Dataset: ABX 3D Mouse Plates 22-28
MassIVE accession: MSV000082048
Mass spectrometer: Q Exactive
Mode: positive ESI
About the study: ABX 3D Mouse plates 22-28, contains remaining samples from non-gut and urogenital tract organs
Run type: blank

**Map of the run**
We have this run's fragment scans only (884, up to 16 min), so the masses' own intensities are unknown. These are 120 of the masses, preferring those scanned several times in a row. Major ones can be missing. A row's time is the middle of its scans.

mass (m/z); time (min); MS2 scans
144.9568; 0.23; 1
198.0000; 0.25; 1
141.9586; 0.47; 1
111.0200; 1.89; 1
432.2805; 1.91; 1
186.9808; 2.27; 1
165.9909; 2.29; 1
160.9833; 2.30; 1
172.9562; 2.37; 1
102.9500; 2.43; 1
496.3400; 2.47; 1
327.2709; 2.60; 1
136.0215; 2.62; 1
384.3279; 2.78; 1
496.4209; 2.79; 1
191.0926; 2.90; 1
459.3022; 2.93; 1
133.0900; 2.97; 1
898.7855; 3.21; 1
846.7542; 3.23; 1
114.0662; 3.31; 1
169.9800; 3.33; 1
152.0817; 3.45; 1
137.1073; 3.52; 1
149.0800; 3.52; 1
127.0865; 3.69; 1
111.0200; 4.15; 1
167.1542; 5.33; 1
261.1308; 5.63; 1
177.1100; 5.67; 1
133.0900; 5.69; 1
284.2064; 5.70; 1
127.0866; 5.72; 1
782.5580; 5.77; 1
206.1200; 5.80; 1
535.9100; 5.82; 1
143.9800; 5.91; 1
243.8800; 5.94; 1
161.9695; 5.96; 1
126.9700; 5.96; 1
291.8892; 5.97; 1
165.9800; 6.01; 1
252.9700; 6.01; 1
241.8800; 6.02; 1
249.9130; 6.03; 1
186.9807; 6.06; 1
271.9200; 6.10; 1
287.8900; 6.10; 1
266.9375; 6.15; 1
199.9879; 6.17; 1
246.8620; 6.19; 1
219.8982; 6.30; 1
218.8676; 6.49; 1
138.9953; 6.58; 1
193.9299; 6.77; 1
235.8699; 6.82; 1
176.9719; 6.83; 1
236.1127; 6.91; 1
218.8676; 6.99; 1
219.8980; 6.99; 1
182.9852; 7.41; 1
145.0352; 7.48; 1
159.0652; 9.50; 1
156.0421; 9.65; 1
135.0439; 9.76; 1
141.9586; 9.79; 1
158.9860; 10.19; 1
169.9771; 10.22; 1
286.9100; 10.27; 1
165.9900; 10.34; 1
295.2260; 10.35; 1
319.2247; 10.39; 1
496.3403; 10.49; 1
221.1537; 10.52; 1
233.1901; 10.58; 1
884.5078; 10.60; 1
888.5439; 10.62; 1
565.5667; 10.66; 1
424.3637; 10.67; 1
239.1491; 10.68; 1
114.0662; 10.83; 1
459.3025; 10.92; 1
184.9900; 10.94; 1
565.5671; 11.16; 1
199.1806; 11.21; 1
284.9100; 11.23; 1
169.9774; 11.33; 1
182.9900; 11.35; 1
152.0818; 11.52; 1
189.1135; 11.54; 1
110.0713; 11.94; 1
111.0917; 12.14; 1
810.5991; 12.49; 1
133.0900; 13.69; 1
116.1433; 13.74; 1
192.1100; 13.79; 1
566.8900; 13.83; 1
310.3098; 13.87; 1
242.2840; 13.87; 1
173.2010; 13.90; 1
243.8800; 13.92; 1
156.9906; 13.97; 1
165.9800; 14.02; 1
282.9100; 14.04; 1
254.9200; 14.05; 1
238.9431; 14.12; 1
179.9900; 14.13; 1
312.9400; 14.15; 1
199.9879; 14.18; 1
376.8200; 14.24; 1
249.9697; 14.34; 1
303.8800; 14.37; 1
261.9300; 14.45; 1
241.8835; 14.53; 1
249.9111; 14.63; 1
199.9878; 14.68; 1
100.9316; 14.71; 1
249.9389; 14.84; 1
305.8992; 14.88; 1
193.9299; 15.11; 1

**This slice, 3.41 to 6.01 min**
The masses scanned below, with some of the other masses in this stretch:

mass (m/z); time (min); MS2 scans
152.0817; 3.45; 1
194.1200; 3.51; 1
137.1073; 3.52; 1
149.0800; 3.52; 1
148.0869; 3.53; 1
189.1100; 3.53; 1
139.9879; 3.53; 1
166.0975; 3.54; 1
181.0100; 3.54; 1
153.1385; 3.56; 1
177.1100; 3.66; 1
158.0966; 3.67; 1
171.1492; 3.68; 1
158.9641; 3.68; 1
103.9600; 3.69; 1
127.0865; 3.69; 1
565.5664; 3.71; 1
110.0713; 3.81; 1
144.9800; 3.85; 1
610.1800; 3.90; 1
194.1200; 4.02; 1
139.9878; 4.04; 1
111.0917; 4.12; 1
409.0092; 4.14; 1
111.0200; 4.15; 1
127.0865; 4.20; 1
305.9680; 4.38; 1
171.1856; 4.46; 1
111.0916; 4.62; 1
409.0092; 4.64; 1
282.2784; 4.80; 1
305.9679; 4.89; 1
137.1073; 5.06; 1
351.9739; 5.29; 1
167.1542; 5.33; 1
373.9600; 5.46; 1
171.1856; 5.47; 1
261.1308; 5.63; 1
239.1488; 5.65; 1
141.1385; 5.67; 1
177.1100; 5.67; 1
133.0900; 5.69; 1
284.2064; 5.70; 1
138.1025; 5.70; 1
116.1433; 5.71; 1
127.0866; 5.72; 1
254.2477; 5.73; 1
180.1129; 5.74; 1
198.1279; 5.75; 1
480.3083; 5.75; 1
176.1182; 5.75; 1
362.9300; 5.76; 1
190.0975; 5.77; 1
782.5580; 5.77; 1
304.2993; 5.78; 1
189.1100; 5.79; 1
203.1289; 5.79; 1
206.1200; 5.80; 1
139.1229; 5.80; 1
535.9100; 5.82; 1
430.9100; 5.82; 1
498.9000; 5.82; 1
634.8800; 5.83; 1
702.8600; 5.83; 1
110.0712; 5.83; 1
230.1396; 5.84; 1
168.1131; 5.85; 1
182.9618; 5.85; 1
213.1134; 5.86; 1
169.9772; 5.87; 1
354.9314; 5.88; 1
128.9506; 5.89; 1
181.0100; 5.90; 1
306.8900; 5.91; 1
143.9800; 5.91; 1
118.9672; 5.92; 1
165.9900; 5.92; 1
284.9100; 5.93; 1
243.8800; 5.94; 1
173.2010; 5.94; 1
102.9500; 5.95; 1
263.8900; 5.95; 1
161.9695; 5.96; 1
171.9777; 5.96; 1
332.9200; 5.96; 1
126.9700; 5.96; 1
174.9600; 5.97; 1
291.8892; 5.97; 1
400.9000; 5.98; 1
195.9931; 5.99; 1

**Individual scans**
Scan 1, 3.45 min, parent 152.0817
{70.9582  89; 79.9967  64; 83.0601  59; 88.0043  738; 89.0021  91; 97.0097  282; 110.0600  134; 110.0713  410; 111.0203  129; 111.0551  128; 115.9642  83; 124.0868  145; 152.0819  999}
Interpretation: Losses from the precursor: CO to 124.0868, C2H2O to 110.0713. Tentative composition C7H10N3O+.

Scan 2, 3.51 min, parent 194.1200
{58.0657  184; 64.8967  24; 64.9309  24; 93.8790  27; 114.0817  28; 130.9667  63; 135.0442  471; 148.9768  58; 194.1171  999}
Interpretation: C11H16NO2+; most likely C11H15NO2 as [M+H]+. No structure assigned. (p = 0.86).
Candidates for C11H15NO2 [M+H]+, with the chance of each:
- Butyl 4-aminobenzoate, CCCCOC(=O)c1ccc(N)cc1, p=0.17
- pentyl pyridine-4-carboxylate, CCCCCOC(=O)c1ccncc1, p=0.04
- something else, p=0.79

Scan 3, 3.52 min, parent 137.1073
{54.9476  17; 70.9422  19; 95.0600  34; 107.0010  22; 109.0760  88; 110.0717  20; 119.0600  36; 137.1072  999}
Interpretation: Losses from the precursor: C2H4 to 109.0760, C3H6 to 95.0600. C8H13N2+; most likely C8H12N2 as [M+H]+. No structure assigned. A better scan would help confirm this. (p = 0.87).
Candidates for C8H12N2 [M+H]+, with the chance of each:
- 2-Methyl-3-propylpyrazine, CCCc1nccnc1C, p=0.18
- 2-Methyl-5-propylpyrazine, CCCc1cnc(C)cn1, p=0.09
- 2-cyclobutyl-1-methylimidazole, Cn1ccnc1C1CCC1, p=0.06
- something else, p=0.67

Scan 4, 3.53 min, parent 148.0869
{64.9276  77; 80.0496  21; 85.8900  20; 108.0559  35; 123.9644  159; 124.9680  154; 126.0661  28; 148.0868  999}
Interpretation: C8H10N3+; most likely C8H9N3 as [M+H]+. No structure assigned.

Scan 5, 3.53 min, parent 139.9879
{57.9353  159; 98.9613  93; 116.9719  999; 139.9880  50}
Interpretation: Likely nickel adduct ion: NiC4H6N2+. (p = 0.60)

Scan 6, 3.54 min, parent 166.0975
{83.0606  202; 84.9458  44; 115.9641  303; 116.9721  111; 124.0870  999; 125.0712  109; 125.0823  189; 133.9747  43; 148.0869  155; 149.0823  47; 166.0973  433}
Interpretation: Losses from the precursor: H2O to 148.0869, C2H2O to 124.0870. Tentative composition C8H12N3O+. Another ion of the same compound would help confirm this. (p = 0.77)

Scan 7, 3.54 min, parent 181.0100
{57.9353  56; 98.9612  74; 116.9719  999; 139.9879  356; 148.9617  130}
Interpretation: Reads as inorganic or metal-containing ion. (p = 0.80)

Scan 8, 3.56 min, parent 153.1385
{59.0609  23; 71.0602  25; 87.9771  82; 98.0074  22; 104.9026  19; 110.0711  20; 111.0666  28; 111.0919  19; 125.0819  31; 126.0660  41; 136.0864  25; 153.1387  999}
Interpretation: Losses from the precursor: C3H6 to 111.0919. Tentative composition C9H17N2+. Another ion of the same compound would help confirm this.

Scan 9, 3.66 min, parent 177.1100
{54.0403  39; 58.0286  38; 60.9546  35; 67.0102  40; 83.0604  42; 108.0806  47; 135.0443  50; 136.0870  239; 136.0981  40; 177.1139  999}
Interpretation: No confident match or formula.

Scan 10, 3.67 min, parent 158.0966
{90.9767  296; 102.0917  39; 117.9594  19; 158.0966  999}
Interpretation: Reads as inorganic or metal-containing ion. A better scan would help confirm this. (p = 0.61)

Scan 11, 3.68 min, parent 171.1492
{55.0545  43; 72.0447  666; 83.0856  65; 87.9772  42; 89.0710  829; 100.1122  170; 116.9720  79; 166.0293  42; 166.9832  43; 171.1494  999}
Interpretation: C9H19N2O+; most likely C9H18N2O as [M+H]+. No structure assigned. (p = 0.88).
Candidates for C9H18N2O [M+H]+, with the chance of each:
- 3-Cyclohexyl-1,1-dimethylurea, CN(C)C(=O)NC1CCCCC1, p=0.14
- something else, p=0.86

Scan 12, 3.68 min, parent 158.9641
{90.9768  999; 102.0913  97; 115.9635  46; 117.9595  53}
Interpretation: Reads as salt cluster ion. (p = 0.80)

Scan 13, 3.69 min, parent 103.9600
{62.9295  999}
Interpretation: Reads as inorganic or metal-containing ion. A better scan would help confirm this. (p = 0.77)

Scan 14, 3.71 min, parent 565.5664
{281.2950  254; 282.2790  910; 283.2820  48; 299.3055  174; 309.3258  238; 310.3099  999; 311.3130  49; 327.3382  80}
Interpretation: [M+H]+ of C36H72N2O2; a weak lead is N-[2-(hexadecanoylamino)ethyl]octadecanamide, CCCCCCCCCCCCCCCCCC(=O)NCCNC(=O)CCCCCCCCCCCCCCC or something close to it. (p = 0.52). Likely class: Fatty Acyls.
Candidates for C36H72N2O2 [M+H]+, with the chance of each:
- N-[2-(hexadecanoylamino)ethyl]octadecanamide, CCCCCCCCCCCCCCCCCC(=O)NCCNC(=O)CCCCCCCCCCCCCCC, p=0.43
- something else, p=0.57

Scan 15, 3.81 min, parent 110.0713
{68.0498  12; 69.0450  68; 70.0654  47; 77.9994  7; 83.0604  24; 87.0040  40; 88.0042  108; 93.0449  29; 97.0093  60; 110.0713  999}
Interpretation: Losses from the precursor: NH3 to 93.0449, HCN to 83.0604. The ion is C5H8N3+. A better scan would help confirm this.

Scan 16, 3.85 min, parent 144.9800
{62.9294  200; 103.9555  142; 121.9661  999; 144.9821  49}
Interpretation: Reads as inorganic or metal-containing ion. A better scan would help confirm this. (p = 0.77)

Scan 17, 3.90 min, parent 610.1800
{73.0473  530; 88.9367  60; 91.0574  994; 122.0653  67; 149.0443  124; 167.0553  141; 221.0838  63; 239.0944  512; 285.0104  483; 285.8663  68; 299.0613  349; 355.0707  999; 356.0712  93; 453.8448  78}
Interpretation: Reads as siloxane background ion. (p = 0.95)

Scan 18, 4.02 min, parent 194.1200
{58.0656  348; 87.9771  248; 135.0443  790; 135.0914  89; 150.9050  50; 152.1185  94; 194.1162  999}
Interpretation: C11H16NO2+; most likely C11H15NO2 as [M+H]+. No structure assigned. (p = 0.78)

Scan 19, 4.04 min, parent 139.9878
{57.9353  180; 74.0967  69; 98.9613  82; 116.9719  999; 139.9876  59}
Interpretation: Reads as inorganic or metal-containing ion. A better scan would help confirm this. (p = 0.67)

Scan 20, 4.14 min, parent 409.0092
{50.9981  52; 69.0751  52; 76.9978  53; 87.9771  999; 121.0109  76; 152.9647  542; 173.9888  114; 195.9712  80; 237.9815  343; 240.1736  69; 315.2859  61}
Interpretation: Reads as inorganic or metal-containing ion. (p = 0.80)

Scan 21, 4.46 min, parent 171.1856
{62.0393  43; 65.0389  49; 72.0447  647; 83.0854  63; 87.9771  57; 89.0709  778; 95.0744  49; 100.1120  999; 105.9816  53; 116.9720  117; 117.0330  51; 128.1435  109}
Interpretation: C10H23N2+; most likely C10H22N2 as [M+H]+. No structure assigned.

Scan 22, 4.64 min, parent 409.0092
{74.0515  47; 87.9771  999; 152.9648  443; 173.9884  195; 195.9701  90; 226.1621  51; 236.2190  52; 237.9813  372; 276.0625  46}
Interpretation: Reads as inorganic or metal-containing ion. (p = 0.80)

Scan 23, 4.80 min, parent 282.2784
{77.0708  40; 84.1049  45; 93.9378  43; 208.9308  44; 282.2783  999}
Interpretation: The ion is C18H36NO+.

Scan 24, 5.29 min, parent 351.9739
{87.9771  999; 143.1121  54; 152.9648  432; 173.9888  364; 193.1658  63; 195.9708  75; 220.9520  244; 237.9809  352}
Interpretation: Reads as inorganic or metal-containing ion. (p = 0.80)

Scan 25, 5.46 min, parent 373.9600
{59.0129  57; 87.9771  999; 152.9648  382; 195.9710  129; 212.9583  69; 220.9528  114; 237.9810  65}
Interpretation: Reads as inorganic or metal-containing ion. (p = 0.80)

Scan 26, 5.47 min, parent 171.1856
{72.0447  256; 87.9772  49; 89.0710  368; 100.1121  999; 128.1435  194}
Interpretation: C10H23N2+; most likely C10H22N2 as [M+H]+. No structure assigned. (p = 0.88)

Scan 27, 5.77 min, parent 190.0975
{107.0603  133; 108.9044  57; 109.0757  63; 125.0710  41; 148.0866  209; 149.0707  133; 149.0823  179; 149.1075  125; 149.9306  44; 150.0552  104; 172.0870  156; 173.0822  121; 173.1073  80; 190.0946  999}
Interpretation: Losses from the precursor: H2O to 172.0870, C2H2O to 148.0866.

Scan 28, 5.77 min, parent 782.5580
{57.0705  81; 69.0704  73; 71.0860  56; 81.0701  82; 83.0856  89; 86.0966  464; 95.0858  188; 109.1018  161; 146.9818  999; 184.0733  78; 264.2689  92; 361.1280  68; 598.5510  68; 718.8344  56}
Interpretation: Unknown.

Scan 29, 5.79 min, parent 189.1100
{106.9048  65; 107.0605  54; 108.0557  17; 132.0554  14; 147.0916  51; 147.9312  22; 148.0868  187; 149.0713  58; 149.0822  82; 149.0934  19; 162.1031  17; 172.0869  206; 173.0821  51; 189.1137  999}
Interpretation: Unassigned.

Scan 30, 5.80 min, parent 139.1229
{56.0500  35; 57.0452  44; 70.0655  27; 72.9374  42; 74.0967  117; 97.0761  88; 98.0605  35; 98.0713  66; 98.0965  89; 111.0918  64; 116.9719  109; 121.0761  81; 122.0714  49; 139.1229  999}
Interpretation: Losses from the precursor: C2H4 to 111.0918, C3H6 to 97.0761. Tentative composition C8H15N2+. The call may need more than this one scan. (p = 0.73)

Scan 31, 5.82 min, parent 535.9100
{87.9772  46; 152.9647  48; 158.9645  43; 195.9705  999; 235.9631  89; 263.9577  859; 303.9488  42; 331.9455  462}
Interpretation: Reads as inorganic or metal-containing ion. (p = 0.80)

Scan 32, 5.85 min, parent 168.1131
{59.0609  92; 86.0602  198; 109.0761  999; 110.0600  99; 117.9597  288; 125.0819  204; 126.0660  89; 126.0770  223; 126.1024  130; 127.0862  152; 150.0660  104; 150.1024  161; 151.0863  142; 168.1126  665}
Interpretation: Losses from the precursor: NH3 to 151.0863, H2O to 150.1024, C2H2O to 126.1024. C8H14N3O+; most likely C8H13N3O as [M+H]+. No structure assigned. (p = 0.85)

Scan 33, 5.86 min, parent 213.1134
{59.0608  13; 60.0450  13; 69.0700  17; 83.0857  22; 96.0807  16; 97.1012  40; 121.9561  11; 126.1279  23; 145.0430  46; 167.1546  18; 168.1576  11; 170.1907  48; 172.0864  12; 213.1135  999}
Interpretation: The ion is C12H13N4+. Another ion of the same compound would help confirm this.

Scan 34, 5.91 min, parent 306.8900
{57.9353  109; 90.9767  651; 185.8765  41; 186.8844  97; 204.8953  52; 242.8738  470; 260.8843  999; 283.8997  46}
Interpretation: Reads as inorganic or metal-containing ion. (p = 0.80)

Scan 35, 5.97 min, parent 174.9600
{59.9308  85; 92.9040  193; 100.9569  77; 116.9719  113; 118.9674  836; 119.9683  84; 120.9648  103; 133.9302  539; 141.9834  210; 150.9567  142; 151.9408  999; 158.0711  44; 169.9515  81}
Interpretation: Reads as inorganic or metal-containing ion. (p = 0.80)

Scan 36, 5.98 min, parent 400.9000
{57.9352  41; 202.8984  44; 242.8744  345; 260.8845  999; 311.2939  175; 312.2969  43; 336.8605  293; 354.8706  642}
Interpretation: Reads as inorganic or metal-containing ion. (p = 0.80)

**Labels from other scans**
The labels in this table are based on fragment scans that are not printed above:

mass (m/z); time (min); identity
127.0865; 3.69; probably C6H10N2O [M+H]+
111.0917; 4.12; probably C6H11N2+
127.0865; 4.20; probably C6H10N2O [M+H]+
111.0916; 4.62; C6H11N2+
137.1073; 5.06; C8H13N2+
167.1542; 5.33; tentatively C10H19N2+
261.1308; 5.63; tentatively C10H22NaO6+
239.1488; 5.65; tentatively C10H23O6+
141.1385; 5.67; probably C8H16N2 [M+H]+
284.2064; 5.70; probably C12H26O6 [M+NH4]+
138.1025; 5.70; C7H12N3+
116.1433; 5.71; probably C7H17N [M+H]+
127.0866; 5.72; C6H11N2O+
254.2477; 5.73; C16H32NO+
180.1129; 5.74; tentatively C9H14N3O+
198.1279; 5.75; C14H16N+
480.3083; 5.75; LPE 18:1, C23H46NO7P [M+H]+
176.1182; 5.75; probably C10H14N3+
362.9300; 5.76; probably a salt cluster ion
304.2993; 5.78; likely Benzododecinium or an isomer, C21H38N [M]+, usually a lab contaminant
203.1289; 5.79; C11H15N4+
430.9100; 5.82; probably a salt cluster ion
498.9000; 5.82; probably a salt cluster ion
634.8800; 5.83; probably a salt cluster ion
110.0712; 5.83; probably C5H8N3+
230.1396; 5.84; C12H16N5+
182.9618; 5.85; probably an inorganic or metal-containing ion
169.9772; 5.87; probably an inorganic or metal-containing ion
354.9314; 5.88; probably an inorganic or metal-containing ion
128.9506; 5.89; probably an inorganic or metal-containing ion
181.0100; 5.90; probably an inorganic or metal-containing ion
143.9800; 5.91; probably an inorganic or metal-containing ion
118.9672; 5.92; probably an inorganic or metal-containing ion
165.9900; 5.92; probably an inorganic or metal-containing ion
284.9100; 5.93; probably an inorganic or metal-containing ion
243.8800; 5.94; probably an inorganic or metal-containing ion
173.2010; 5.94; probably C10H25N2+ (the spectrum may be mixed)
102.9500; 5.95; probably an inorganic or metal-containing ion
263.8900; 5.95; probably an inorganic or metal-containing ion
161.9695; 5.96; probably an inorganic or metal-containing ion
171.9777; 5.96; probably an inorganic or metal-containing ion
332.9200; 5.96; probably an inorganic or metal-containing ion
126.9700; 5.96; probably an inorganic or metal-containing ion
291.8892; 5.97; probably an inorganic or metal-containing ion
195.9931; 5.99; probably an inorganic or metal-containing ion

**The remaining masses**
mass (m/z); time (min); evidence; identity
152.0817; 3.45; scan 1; tentatively C7H10N3O+
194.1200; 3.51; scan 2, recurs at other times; probably C11H15NO2 [M+H]+ (perhaps background, or a peak's tail)
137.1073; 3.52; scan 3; probably C8H12N2 [M+H]+
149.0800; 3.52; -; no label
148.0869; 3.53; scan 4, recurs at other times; probably C8H9N3 [M+H]+ (perhaps background, or a peak's tail)
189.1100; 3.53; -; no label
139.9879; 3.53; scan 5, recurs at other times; probably a nickel adduct ion (perhaps background, or a peak's tail)
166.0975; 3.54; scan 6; tentatively C8H12N3O+
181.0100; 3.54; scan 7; probably an inorganic or metal-containing ion
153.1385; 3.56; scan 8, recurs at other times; tentatively C9H17N2+ (perhaps background, or a peak's tail)
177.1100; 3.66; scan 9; no label
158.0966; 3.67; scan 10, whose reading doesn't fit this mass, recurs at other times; no label (perhaps background, or a peak's tail)
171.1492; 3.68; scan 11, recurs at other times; probably C9H18N2O [M+H]+ (perhaps background, or a peak's tail)
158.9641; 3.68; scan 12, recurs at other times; probably a salt cluster ion (perhaps background, or a peak's tail)
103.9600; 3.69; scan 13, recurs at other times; probably an inorganic or metal-containing ion (perhaps background, or a peak's tail)
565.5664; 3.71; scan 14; tentatively N-[2-(hexadecanoylamino)ethyl]octadecanamide or an isomer, C36H72N2O2 [M+H]+, usually a lab contaminant
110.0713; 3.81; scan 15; probably C5H8N3+
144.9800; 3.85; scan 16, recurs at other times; probably an inorganic or metal-containing ion (perhaps background, or a peak's tail)
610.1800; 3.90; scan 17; probably a siloxane background ion
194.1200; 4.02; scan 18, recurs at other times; probably C11H15NO2 [M+H]+ (perhaps background, or a peak's tail)
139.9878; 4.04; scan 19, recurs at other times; probably an inorganic or metal-containing ion (perhaps background, or a peak's tail)
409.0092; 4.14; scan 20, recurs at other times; probably an inorganic or metal-containing ion (perhaps background, or a peak's tail)
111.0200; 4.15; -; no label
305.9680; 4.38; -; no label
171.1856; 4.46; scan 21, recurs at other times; probably C10H22N2 [M+H]+ (perhaps background, or a peak's tail)
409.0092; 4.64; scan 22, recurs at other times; probably an inorganic or metal-containing ion (perhaps background, or a peak's tail)
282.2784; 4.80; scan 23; probably C18H36NO+
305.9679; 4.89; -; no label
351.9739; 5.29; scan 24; probably an inorganic or metal-containing ion
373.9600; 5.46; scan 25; probably an inorganic or metal-containing ion
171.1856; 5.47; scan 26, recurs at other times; probably C10H22N2 [M+H]+ (perhaps background, or a peak's tail)
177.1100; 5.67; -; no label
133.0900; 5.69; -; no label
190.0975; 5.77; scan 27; no label
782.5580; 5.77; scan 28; no label
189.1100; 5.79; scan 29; no label
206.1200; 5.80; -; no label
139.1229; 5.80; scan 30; tentatively C8H15N2+
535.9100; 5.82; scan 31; probably an inorganic or metal-containing ion
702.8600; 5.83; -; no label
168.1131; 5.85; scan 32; probably C8H13N3O [M+H]+
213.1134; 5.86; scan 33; probably C12H13N4+
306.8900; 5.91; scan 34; probably an inorganic or metal-containing ion
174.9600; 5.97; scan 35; probably an inorganic or metal-containing ion
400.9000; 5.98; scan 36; probably an inorganic or metal-containing ion